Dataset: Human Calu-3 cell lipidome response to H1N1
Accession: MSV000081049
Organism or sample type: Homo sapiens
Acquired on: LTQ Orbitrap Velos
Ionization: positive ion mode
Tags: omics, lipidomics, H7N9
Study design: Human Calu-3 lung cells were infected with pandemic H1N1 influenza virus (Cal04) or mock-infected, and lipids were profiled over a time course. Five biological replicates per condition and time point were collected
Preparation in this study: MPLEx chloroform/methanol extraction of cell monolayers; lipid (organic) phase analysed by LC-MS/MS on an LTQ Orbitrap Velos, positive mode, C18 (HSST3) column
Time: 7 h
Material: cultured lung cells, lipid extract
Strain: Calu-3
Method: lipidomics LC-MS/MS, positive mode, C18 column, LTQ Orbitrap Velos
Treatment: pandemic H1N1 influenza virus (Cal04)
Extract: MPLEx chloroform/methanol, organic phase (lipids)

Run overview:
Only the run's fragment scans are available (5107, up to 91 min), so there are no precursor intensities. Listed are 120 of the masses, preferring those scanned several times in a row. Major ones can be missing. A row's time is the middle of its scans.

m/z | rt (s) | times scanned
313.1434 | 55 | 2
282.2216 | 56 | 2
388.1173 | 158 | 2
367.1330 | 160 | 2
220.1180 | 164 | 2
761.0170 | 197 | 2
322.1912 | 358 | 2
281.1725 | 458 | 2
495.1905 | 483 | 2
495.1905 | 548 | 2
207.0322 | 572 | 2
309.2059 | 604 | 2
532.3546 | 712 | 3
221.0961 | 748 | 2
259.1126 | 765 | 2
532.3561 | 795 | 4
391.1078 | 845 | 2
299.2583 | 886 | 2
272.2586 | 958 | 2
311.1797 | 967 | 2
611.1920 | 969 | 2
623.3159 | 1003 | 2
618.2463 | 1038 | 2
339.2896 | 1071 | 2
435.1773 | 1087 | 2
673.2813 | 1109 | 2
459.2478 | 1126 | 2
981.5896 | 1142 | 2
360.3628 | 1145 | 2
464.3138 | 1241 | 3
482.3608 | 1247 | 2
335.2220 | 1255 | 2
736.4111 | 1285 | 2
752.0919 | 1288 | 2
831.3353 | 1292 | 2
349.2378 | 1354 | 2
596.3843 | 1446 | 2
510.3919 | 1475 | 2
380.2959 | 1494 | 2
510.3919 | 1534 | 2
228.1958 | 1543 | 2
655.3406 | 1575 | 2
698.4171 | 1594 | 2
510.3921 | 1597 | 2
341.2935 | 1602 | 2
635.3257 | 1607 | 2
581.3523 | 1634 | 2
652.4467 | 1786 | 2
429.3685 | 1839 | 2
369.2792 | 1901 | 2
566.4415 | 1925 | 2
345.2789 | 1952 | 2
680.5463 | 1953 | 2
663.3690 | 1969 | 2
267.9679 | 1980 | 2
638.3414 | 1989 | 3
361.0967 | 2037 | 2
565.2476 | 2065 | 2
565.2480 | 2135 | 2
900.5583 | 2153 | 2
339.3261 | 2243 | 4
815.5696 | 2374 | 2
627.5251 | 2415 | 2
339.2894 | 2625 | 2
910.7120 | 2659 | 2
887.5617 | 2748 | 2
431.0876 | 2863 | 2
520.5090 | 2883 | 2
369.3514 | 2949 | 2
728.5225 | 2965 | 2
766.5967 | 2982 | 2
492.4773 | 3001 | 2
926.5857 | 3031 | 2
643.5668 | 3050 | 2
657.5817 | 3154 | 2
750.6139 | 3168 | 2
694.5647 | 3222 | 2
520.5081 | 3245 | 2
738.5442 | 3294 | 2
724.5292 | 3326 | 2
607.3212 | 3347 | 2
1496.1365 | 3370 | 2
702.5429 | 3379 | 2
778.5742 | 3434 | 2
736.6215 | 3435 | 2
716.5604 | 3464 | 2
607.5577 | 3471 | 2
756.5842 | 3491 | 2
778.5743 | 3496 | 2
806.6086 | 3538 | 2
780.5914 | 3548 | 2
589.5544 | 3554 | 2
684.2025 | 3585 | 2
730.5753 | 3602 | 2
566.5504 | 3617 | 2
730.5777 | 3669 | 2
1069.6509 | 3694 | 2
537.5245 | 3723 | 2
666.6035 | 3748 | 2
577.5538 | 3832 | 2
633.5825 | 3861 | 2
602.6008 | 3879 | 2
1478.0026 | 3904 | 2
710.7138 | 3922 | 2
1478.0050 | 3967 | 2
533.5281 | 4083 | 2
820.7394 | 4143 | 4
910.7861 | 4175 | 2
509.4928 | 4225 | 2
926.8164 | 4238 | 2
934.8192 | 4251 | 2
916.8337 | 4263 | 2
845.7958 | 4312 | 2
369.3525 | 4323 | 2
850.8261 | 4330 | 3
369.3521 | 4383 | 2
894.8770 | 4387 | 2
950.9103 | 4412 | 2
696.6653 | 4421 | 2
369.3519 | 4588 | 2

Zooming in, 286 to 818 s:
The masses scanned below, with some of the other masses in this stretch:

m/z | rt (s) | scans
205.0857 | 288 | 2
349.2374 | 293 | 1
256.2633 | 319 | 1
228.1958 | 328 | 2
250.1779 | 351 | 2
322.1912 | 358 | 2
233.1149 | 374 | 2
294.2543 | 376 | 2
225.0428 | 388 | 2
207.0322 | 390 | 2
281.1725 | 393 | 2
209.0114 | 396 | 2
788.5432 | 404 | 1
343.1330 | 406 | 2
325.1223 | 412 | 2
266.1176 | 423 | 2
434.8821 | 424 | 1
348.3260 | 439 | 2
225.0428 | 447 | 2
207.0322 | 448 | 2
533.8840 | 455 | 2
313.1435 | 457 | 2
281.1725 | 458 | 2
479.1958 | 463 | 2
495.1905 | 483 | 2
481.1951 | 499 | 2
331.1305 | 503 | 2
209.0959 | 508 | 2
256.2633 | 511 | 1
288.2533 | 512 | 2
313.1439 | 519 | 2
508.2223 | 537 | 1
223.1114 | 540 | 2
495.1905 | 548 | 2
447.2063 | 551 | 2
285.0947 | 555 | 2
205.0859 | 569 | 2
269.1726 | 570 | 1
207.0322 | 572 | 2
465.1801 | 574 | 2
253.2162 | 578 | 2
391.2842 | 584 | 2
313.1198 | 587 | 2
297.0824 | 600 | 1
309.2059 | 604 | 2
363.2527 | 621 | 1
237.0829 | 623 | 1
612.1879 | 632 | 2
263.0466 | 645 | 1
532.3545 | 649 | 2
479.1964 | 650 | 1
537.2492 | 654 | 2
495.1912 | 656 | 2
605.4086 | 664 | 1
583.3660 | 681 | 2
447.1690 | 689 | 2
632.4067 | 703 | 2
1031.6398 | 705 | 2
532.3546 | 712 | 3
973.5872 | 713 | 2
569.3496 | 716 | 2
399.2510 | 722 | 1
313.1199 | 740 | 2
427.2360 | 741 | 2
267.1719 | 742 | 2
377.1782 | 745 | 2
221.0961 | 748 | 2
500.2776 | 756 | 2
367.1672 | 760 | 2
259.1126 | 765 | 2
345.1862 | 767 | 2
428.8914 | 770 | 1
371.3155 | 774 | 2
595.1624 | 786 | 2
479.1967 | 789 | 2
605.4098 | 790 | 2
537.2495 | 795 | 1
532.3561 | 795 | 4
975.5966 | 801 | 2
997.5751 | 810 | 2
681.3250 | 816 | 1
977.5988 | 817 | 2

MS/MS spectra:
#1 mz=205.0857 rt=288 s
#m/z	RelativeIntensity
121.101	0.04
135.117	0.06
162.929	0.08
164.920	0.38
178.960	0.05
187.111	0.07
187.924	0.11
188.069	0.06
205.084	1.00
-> Reads as inorganic or metal-containing ion. Estimated probability 0.80.

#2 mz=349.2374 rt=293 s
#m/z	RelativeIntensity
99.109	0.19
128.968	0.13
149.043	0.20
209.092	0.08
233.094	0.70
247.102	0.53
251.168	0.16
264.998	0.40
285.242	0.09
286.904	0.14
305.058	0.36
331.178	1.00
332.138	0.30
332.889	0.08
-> Best ion formula, uncertain: C21H33O4+. Much of the strong signal is not assigned to this ion.

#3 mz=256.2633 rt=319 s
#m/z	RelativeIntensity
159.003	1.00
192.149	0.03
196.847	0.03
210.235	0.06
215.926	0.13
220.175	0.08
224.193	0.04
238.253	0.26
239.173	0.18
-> Best ion formula, uncertain: C16H34NO+. Much of the strong signal is not assigned to this ion.

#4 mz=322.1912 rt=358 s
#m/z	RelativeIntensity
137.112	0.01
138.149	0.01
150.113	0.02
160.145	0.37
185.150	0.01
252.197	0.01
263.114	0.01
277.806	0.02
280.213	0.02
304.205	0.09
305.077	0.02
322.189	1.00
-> Small ions: 160.145 C7H18N3O+, 150.113 C6H16NO3+. Formula candidates: C20H24N3O+, score 0.29.

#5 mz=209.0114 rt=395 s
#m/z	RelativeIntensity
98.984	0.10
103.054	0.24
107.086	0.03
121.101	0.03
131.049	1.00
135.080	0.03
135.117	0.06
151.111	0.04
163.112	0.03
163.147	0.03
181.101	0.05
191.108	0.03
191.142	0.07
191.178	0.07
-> Unknown.

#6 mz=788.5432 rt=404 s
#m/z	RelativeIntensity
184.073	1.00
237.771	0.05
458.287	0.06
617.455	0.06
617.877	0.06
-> Likely formula C42H78NO10P ([M+H]+, ion C42H79NO10P+). Estimated probability 0.76.
Annotated peaks: m/z 617.455 C34H66O7P+ | m/z 458.287 C20H45NO8P+ | m/z 184.073 C5H15NO4P+

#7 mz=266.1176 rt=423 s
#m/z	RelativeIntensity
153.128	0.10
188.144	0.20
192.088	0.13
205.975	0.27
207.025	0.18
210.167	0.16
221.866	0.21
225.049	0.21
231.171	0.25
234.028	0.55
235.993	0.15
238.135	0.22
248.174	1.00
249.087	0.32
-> Composition C17H16NO2+; not identified further. A better scan would help confirm this. Much of the strong signal is not assigned to this ion.

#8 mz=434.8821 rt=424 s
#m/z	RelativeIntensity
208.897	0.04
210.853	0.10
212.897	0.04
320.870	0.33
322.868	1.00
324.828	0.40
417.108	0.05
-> Reads as inorganic or metal-containing ion. A better scan would help confirm this. Estimated probability 0.78.

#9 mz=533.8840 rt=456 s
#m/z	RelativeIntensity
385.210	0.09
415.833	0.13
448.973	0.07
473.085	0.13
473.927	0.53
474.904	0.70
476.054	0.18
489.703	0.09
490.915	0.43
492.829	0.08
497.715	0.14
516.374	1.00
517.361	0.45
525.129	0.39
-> Reads as inorganic or metal-containing ion. A better scan would help confirm this. Estimated probability 0.78.

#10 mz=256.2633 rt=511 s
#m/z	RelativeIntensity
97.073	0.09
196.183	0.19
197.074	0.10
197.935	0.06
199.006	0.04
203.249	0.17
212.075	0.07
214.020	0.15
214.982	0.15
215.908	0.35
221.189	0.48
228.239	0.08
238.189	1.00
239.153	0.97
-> Best ion formula, uncertain: C16H34NO+. Much of the strong signal is not assigned to this ion.

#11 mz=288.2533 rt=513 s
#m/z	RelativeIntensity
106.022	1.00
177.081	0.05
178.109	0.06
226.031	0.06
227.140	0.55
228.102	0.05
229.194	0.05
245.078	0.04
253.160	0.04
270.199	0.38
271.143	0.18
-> Best ion formula, uncertain: C16H34NO3+. Much of the strong signal is not assigned to this ion.

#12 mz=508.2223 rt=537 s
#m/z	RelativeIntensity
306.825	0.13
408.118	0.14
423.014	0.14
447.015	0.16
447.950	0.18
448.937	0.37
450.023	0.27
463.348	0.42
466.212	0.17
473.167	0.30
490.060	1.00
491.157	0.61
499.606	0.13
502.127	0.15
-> Neutral losses: C2H2O to 466.212.

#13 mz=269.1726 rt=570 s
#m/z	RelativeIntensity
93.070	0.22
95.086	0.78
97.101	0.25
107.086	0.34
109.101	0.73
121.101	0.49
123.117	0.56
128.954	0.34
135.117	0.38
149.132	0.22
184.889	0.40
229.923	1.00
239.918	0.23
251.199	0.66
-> Small ions: 149.132 C11H17+, 135.117 C10H15+, 97.101 C7H13+.

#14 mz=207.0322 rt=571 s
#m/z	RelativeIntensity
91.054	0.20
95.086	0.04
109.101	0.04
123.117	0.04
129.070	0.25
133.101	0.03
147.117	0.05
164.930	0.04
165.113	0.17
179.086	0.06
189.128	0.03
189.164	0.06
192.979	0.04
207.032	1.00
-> Small ions: 91.054 C7H7+.

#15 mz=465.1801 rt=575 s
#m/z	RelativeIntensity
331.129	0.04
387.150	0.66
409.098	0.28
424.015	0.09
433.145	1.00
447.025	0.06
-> Formula candidates: C29H25N2O4+, score 0.39.

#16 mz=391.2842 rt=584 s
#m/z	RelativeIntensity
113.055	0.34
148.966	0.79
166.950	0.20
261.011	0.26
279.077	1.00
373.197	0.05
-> Best ion formula, uncertain: C24H39O4+. Much of the strong signal is not assigned to this ion.

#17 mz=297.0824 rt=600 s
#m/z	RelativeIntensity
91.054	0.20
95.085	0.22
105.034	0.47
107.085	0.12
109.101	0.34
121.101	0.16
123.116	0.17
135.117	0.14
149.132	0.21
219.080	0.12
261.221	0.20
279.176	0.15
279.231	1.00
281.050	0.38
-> Small ions: 107.085 C8H11+, 95.085 C7H11+, 91.054 C7H7+.

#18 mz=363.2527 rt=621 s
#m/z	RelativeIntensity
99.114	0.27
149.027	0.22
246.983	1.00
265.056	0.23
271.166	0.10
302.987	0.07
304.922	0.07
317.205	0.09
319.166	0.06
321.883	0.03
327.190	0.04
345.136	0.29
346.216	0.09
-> Composition C22H35O4+; not identified further. A better scan would help confirm this. Much of the strong signal is not assigned to this ion.

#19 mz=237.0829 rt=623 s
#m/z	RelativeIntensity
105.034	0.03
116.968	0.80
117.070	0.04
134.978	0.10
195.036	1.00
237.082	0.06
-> Reads as inorganic or metal-containing ion. Estimated probability 0.93.

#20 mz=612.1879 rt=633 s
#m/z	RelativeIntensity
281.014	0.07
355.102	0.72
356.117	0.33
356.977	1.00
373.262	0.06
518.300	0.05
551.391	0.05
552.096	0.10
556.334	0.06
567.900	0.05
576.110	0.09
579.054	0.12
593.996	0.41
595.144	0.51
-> Reads as siloxane background ion. A better scan would help confirm this. Estimated probability 0.93.

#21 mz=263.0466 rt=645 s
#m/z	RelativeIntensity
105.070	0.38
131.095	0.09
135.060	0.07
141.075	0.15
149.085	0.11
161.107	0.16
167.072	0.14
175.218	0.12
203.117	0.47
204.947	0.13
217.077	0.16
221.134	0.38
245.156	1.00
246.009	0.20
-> Small ions: 105.070 C8H9+.

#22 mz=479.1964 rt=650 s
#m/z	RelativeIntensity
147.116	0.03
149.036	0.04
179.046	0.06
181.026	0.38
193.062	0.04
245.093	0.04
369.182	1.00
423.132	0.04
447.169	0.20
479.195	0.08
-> Neutral losses: CH4O to 447.169. Formula candidates: C21H37O8P2+, score 0.17.

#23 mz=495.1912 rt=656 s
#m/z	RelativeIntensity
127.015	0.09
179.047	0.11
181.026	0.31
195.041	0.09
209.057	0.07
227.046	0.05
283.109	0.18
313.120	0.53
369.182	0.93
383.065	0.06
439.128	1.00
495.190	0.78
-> Neutral losses: C4H8 to 439.128. Formula candidates: C21H37O9P2+, score 0.81. The first would be C21H36O9P2 as [M+H]+. Assuming C21H37O9P2+: assigned product ions: 439.128 C17H29O9P2+, 383.065 C13H21O9P2+, 369.182 C19H30O5P+, 313.120 C15H22O5P+, 283.109 C14H20O4P+, 227.046 C10H12O4P+, 209.057 C7H14O5P+, 195.041 C6H12O5P+, 181.026 C5H10O5P+, 179.047 C6H12O4P+, 127.015 C2H8O4P+.

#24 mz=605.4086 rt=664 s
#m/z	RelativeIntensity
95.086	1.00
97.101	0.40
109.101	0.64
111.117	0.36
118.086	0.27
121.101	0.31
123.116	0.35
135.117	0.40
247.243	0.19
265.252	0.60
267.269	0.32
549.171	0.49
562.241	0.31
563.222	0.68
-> Small ions: 135.117 C10H15+, 123.116 C9H15+, 121.101 C9H13+, 118.086 C5H12NO2+, 111.117 C8H15+, 109.101 C8H13+, 97.101 C7H13+, 95.086 C7H11+.

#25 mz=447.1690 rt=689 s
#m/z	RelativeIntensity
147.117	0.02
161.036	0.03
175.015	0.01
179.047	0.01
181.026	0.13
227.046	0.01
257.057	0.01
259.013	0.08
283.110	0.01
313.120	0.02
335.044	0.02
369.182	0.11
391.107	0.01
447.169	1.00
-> Small ions: 147.117 C11H15+. Formula candidates: C20H33O7P2+, score 0.18.

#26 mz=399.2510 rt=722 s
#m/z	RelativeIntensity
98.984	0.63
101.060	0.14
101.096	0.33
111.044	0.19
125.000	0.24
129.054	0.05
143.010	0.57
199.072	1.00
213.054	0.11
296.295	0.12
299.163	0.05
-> [M+H]+ of C18H39O7P; probably Tri(butoxyethyl)phosphate, CCCCOCCOP(=O)(OCCOCCCC)OCCOCCCC or a near isomer. Estimated probability 0.86.
Possible structures for C18H39O7P [M+H]+ (probability): Tri(butoxyethyl)phosphate, CCCCOCCOP(=O)(OCCOCCCC)OCCOCCCC (0.44) | not listed (0.56)
Annotated peaks: m/z 299.163 C12H28O6P+ | m/z 199.072 C6H16O5P+ | m/z 143.010 C2H8O5P+ | m/z 129.054 C6H9O3+ | m/z 125.000 C2H6O4P+ | m/z 111.044 C6H7O2+ | m/z 101.096 C6H13O+ | m/z 101.060 C5H9O2+ | m/z 98.984 H4O4P+

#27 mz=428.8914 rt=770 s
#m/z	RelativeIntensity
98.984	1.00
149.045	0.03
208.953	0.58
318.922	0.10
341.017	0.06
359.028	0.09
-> [M+H]+ of C9H15Cl6O4P; probably Tris(1,3-dichloro-2-propyl) phosphate, O=P(OC(CCl)CCl)(OC(CCl)CCl)OC(CCl)CCl or a near isomer. Estimated probability 0.77.
Possible structures for C9H15Cl6O4P [M+H]+ (probability): Tris(1,3-dichloro-2-propyl) phosphate, O=P(OC(CCl)CCl)(OC(CCl)CCl)OC(CCl)CCl (0.40) | not listed (0.60)
Annotated peaks: m/z 208.953 C3H8Cl2O4P+

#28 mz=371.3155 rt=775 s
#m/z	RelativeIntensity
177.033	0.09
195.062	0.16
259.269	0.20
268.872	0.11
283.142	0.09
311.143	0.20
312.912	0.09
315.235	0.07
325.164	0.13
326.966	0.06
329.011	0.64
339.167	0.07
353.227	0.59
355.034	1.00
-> Composition C22H43O4+; not identified further. A better scan would help confirm this. Much of the strong signal is not assigned to this ion.

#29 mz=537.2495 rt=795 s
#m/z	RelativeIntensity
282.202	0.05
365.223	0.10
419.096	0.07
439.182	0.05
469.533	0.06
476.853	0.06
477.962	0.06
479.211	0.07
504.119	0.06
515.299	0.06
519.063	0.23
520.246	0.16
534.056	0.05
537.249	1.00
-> Reads as siloxane background ion. A better scan would help confirm this. Estimated probability 0.93.

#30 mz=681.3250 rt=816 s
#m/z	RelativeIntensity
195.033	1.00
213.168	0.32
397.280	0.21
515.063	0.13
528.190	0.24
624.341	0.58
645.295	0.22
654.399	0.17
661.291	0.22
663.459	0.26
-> Formula candidates: C41H44F3N4S+, score 0.10.

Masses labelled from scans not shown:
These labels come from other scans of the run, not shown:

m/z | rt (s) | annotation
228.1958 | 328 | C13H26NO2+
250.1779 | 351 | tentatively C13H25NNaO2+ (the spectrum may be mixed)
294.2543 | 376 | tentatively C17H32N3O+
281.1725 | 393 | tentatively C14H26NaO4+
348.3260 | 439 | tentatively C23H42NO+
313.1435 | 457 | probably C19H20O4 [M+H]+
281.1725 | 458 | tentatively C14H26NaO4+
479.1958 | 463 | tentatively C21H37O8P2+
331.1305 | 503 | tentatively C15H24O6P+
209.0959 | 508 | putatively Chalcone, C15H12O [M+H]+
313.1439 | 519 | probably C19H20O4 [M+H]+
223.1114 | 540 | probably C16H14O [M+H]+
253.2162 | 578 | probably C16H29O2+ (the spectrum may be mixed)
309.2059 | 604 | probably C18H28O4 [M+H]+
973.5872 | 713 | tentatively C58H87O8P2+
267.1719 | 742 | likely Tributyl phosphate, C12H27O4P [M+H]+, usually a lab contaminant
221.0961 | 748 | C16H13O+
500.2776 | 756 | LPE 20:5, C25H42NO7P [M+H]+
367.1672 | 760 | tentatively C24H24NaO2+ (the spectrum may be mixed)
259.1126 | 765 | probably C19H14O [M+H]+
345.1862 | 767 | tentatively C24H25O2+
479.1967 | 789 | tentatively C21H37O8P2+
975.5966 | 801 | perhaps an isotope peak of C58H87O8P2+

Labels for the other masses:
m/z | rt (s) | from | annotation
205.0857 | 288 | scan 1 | probably an inorganic or metal-containing ion
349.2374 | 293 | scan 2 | tentatively C21H33O4+ (the spectrum may be mixed)
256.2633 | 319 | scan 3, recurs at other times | tentatively C16H34NO+ (the spectrum may be mixed) (perhaps background, or a peak's tail)
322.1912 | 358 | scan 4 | unassigned
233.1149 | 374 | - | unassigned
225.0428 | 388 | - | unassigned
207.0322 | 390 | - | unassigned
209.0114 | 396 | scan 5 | unassigned
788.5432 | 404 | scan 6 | probably C42H78NO10P [M+H]+
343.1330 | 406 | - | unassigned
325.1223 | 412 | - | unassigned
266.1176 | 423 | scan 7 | probably C17H16NO2+ (the spectrum may be mixed)
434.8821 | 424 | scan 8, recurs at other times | probably an inorganic or metal-containing ion (perhaps background, or a peak's tail)
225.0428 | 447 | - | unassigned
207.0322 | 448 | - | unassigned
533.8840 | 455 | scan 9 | probably an inorganic or metal-containing ion
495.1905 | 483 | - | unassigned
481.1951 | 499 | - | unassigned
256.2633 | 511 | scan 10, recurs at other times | tentatively C16H34NO+ (the spectrum may be mixed) (perhaps background, or a peak's tail)
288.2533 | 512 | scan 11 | tentatively C16H34NO3+ (the spectrum may be mixed)
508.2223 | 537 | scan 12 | unassigned
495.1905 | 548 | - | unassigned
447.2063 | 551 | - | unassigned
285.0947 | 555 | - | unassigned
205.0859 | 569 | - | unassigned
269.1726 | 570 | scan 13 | unassigned
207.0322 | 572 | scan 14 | unassigned
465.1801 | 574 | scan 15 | unassigned
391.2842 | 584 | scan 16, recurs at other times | tentatively C24H39O4+ (the spectrum may be mixed) (perhaps background, or a peak's tail)
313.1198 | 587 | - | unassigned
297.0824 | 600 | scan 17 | unassigned
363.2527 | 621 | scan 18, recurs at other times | probably C22H35O4+ (the spectrum may be mixed) (perhaps background, or a peak's tail)
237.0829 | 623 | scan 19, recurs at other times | probably an inorganic or metal-containing ion (perhaps background, or a peak's tail)
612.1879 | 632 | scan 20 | probably a siloxane background ion
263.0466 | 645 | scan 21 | unassigned
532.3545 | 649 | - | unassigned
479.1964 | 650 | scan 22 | unassigned
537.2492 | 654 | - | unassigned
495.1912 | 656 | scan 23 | unassigned
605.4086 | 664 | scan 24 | unassigned
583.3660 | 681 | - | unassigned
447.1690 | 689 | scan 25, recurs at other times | unassigned (perhaps background, or a peak's tail)
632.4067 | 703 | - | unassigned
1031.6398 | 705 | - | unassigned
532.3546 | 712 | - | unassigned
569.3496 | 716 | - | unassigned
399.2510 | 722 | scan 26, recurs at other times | likely Tri(butoxyethyl)phosphate or an isomer, C18H39O7P [M+H]+, usually a lab contaminant (perhaps background, or a peak's tail)
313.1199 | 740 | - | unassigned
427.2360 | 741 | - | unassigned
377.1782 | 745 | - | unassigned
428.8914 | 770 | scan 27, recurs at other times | likely Tris(1,3-dichloro-2-propyl) phosphate or an isomer, C9H15Cl6O4P [M+H]+, usually a lab contaminant (perhaps background, or a peak's tail)
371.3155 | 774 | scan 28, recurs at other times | probably C22H43O4+ (the spectrum may be mixed) (perhaps background, or a peak's tail)
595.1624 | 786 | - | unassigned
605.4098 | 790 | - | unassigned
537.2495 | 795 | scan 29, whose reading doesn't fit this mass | unassigned
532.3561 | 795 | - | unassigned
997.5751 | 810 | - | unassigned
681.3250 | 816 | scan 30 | unassigned
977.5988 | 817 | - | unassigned